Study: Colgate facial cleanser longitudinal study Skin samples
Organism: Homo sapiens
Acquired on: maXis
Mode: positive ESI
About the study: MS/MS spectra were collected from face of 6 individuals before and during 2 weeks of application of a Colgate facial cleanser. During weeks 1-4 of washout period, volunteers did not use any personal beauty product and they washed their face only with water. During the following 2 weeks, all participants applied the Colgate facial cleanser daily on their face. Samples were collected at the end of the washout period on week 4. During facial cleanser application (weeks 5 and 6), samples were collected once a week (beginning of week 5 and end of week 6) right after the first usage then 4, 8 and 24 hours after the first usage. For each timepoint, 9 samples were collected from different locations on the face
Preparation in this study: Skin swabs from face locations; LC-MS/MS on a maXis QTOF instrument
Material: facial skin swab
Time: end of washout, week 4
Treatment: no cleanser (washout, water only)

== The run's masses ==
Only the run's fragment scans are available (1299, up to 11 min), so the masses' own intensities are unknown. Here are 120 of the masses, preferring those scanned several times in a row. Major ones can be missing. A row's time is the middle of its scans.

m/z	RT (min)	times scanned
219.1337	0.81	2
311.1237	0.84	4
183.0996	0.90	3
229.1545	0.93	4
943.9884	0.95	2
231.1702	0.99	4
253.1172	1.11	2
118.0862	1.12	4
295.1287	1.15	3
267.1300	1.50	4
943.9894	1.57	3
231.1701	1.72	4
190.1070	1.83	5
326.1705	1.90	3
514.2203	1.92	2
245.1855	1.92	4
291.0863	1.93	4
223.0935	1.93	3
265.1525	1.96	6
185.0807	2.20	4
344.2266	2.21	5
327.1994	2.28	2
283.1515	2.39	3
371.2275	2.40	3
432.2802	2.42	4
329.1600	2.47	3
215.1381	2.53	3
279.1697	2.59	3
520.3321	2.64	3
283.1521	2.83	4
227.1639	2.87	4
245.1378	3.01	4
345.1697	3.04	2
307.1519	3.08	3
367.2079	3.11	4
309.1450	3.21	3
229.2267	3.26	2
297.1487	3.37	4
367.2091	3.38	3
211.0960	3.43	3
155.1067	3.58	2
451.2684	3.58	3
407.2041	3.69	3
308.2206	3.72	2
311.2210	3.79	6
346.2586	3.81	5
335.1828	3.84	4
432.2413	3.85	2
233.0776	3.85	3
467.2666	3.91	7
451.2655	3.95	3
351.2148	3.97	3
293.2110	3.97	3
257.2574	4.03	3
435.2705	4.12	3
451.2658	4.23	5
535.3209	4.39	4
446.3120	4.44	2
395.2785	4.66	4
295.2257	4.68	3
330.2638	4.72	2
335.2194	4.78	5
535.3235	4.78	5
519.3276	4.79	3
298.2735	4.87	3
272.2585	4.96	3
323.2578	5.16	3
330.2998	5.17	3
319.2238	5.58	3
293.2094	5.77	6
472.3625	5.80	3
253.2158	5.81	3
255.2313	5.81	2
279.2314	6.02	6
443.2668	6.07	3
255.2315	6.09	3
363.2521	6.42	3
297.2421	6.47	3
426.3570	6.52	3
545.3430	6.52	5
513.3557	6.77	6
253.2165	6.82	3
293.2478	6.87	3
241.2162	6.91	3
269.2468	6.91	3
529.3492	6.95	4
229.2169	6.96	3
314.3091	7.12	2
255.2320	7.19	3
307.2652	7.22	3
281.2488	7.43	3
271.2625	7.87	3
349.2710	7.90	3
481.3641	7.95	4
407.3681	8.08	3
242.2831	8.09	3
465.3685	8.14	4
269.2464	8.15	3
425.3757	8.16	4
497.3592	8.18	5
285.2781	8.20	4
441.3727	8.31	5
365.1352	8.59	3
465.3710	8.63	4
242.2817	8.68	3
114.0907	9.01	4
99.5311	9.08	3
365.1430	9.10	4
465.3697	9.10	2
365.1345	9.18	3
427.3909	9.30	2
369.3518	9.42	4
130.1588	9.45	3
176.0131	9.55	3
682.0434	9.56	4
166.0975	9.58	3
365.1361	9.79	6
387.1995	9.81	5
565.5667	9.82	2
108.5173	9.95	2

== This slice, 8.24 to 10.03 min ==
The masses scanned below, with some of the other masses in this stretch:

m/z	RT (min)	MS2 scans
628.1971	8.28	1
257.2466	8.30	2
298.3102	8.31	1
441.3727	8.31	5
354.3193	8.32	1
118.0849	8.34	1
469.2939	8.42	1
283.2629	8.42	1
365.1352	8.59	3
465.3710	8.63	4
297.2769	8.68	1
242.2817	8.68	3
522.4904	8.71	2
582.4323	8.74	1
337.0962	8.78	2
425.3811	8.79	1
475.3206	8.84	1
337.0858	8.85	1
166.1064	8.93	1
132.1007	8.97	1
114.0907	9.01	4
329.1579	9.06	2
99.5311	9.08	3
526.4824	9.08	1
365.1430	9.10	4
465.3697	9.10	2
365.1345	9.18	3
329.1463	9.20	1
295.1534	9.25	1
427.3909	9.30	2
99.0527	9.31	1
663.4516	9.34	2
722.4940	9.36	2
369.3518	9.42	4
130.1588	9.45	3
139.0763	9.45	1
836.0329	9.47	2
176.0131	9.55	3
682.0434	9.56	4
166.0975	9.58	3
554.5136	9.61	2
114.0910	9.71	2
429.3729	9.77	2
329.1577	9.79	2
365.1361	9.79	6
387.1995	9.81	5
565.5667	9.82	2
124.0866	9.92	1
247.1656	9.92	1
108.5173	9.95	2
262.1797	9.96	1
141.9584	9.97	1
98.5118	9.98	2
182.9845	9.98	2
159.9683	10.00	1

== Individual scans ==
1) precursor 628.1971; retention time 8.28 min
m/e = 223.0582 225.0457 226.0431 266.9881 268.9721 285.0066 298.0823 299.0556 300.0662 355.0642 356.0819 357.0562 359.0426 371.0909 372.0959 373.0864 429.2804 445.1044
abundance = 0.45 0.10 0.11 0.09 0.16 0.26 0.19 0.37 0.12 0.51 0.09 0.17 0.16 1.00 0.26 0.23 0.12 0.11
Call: Reads as siloxane background ion. A better scan would help confirm this.

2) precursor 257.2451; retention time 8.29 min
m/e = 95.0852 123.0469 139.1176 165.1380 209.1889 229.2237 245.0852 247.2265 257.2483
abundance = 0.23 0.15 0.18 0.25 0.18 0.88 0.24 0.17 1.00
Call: Ion formula probably C16H33O2+. A better scan would help confirm this.

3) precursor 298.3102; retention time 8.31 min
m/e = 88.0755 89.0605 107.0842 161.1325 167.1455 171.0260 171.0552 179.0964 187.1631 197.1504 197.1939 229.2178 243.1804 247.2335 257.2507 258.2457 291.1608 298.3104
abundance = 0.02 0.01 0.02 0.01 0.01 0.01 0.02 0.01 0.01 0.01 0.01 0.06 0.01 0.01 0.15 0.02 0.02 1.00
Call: Ion formula probably C19H40NO+.

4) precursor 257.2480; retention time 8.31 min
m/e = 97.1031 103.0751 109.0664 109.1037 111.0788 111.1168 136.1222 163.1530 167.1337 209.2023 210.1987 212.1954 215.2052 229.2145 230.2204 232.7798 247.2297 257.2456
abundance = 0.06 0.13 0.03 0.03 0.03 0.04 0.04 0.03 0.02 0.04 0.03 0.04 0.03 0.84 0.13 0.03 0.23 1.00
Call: [M+H]+ of C16H32O2; a weak lead is Ethyl myristate, CCCCCCCCCCCCCC(=O)OCC or something close to it. Likely class: Fatty Acyls.
Peaks:
- 103.0751 C5H11O2+ (loss of C11H22)
- 111.1168 C8H15+ (loss of C8H18O2)
- 229.2145 C14H29O2+ (loss of C2H4)
- 257.2456 C16H33O2+ (precursor)

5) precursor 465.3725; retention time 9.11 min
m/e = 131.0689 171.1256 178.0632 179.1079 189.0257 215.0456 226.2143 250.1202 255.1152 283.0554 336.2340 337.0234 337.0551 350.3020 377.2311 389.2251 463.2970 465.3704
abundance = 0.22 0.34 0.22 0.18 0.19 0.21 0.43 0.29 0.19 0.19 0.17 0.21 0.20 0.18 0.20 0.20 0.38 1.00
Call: Ion formula probably C30H50NaO2+. This ion alone may not settle the call. Much of the strong signal is not assigned to this ion.

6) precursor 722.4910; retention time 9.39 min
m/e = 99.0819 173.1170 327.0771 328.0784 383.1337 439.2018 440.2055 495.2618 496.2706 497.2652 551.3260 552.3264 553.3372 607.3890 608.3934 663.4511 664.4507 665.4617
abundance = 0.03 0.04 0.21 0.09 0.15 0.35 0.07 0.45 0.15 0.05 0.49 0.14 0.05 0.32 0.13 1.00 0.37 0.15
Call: Ion formula probably C44H69NO5P+.
Peaks:
- 327.0771 C18H16O4P+
- 439.2018 C26H32O4P+
- 495.2618 C30H40O4P+
- 551.3260 C34H48O4P+ (loss of C10H21NO)
- 607.3890 C38H56O4P+ (loss of C6H13NO)
- 663.4511 C42H64O4P+ (loss of C2H5NO)
- 664.4507 C41H63NO4P+ (loss of C3H6O)

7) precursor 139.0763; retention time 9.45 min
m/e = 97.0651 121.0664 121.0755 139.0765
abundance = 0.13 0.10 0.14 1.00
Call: Ion formula probably C8H11O2+. A better scan would help confirm this.

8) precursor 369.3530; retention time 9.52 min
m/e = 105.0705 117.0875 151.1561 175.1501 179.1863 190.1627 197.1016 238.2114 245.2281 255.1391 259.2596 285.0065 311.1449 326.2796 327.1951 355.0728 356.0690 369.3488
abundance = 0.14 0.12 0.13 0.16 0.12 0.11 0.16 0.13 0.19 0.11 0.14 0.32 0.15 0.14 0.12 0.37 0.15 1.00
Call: Ion formula probably C27H45+. A better scan would help confirm this. Much of the strong signal is not assigned to this ion.

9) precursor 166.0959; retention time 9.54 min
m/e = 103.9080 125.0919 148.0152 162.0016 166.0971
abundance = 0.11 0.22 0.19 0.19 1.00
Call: Ion formula probably C8H12N3O+. A better scan would help confirm this.

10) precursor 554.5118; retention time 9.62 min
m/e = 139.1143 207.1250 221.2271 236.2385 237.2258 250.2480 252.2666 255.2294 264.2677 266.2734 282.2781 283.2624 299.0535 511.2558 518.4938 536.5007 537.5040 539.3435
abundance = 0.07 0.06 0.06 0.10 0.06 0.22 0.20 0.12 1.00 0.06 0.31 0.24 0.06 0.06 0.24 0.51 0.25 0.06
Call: Likely the lipid Cer 34:1;O3 (C34H67NO4, [M+H]+). A better scan would help confirm this.
Peaks:
- 221.2271 C16H29+
- 236.2385 C16H30N+
- 252.2666 C17H34N+
- 255.2294 C16H31O2+
- 264.2677 C18H34N+
- 282.2781 C18H36NO+
- 283.2624 C18H35O2+
- 518.4938 C34H64NO2+ (loss of 2 H2O)
- 536.5007 C34H66NO3+ (loss of H2O)

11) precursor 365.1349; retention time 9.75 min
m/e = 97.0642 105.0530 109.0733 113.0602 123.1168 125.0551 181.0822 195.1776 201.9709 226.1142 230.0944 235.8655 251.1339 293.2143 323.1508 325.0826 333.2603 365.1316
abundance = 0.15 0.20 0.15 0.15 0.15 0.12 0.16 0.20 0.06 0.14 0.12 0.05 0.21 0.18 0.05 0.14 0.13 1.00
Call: Fragments with one fitting formula: 123.1168 C9H15+, 113.0602 C6H9O2+.

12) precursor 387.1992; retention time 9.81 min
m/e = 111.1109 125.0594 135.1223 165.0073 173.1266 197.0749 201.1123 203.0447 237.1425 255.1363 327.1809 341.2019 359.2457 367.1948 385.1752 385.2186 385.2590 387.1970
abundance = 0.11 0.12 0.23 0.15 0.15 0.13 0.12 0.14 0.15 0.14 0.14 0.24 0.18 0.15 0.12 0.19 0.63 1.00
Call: Precursor loses HF to 367.1948.

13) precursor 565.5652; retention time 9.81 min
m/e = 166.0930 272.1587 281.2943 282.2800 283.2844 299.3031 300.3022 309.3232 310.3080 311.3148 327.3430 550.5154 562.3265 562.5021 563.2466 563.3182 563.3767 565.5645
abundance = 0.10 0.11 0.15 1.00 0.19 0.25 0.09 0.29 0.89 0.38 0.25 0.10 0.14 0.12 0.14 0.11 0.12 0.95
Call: Ion formula probably C36H73N2O2+.
Peaks:
- 281.2943 C18H37N2+
- 282.2800 C18H36NO+
- 299.3031 C18H39N2O+
- 310.3080 C20H40NO+
- 565.5645 C36H73N2O2+ (precursor)
Possible structures for C36H72N2O2 [M+H]+ (probability):
- N-[2-(hexadecanoylamino)ethyl]octadecanamide, CCCCCCCCCCCCCCCCCC(=O)NCCNC(=O)CCCCCCCCCCCCCCC: 20%
- N-[4-(hexadecanoylamino)butyl]hexadecanamide, CCCCCCCCCCCCCCCC(=O)NCCCCNC(=O)CCCCCCCCCCCCCCC: 11%
- none of these: 69%

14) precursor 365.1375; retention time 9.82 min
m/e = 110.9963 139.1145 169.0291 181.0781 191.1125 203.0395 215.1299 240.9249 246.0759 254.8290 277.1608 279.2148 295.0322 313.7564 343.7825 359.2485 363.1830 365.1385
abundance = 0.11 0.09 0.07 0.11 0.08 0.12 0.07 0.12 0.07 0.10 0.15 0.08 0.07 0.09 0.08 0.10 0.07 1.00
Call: Ion formula probably C20H22NaO5+. This ion alone may not settle the call.

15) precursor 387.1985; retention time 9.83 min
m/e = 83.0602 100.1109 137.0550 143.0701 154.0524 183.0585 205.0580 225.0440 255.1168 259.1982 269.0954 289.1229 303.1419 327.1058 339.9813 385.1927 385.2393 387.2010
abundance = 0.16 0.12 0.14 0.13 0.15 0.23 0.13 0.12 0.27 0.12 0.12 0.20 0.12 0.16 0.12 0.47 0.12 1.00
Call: Fragments with one fitting formula: 100.1109 C6H14N+, 83.0602 C4H7N2+.

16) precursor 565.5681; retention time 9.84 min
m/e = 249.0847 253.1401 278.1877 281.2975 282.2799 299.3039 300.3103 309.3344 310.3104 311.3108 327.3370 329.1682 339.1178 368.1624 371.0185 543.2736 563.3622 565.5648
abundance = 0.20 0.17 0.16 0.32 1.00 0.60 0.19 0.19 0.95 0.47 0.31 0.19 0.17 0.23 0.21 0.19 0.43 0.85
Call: Composition C36H73N2O2+; not identified further. A better scan would help confirm this.

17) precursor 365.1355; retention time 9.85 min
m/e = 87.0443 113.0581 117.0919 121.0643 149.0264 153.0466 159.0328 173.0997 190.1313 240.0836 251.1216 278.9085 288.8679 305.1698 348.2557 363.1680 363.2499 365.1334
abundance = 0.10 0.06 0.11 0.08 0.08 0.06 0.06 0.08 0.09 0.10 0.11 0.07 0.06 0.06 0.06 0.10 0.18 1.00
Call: Ion formula probably C20H22NaO5+. This ion alone may not settle the call.

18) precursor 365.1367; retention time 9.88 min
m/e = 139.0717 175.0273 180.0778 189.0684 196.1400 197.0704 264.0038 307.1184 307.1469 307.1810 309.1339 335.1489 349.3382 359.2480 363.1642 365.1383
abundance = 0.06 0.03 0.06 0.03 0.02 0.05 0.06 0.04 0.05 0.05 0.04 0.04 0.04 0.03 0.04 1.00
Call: Ion formula probably C20H22NaO5+. This ion alone may not settle the call.

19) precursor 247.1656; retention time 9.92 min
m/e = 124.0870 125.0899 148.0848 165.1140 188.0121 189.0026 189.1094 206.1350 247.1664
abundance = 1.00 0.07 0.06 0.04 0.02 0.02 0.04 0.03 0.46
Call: Ion formula probably C12H19N6+. A better scan would help confirm this.
Peaks:
- 124.0870 C6H10N3+ (loss of C6H9N3)
- 247.1664 C12H19N6+ (precursor)

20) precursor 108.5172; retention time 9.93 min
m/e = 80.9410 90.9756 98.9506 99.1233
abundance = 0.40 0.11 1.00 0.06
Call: Reads as inorganic or metal-containing ion. A better scan would help confirm this.

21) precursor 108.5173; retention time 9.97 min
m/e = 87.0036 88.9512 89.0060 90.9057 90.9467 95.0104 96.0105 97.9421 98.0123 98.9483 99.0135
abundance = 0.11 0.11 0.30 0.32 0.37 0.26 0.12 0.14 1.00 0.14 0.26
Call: Reads as inorganic or metal-containing ion. A better scan would help confirm this.

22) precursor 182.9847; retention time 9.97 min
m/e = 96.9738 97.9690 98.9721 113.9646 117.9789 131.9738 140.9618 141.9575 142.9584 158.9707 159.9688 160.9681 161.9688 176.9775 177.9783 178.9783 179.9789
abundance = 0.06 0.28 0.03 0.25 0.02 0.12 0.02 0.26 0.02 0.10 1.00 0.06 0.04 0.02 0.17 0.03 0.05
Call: Reads as inorganic or metal-containing ion.

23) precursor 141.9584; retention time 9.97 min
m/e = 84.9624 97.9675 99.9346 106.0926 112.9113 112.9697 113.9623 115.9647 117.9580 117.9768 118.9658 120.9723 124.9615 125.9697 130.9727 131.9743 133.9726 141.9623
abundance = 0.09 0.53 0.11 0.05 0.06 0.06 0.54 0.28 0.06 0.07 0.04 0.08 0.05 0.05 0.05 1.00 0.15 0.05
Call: Reads as inorganic or metal-containing ion.

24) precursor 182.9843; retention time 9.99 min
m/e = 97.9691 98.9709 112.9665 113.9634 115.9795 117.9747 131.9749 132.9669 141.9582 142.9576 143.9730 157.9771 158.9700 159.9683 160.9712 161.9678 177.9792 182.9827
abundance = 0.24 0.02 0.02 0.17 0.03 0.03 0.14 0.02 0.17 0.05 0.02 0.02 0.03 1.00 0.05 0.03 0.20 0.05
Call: Reads as inorganic or metal-containing ion.

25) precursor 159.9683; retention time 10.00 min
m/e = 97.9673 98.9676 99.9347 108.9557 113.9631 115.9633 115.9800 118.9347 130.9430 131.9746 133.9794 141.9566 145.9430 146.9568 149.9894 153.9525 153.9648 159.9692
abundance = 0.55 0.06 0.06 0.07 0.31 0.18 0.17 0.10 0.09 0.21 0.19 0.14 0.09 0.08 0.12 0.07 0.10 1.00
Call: Ion formula probably C4H2NO4S+. A better scan would help confirm this.

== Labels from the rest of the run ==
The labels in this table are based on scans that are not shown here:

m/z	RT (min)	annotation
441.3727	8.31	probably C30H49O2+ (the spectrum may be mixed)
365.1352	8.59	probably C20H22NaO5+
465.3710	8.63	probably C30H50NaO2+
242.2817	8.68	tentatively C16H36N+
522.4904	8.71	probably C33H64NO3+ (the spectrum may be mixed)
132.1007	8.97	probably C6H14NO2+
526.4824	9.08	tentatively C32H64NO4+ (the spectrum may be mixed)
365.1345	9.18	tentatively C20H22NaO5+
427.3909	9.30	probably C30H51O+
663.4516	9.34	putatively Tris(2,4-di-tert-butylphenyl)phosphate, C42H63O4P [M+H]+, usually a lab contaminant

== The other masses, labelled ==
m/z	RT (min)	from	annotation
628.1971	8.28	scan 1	probably a siloxane background ion
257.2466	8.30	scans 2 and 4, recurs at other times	tentatively Ethyl myristate or an isomer, C16H32O2 [M+H]+ (perhaps background, or a peak's tail)
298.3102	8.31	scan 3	tentatively C19H40NO+
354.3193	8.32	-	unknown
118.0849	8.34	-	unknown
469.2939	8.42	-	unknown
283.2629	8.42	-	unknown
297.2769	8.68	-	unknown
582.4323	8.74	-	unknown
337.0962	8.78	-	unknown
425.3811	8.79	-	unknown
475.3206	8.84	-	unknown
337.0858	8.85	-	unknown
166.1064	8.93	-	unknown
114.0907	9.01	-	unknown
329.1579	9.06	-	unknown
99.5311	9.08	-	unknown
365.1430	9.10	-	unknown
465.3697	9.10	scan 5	tentatively C30H50NaO2+ (the spectrum may be mixed)
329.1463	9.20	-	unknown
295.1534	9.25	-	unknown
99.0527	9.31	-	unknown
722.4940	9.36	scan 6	tentatively C44H69NO5P+
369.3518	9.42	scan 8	tentatively C27H45+ (the spectrum may be mixed)
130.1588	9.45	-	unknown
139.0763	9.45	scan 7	tentatively C8H11O2+
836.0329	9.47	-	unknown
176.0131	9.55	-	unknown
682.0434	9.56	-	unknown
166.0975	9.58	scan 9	tentatively C8H12N3O+
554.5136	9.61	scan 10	likely Cer 34:1;O3, C34H67NO4 [M+H]+
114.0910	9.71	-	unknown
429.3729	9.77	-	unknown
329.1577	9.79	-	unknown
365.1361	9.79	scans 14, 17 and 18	tentatively C20H22NaO5+
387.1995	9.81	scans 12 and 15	unknown
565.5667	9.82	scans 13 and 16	tentatively C36H73N2O2+
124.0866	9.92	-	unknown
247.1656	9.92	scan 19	tentatively C12H19N6+
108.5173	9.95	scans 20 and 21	probably an inorganic or metal-containing ion
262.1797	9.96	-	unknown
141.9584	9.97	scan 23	probably an inorganic or metal-containing ion
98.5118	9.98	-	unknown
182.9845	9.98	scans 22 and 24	probably an inorganic or metal-containing ion
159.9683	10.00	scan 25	tentatively C4H2NO4S+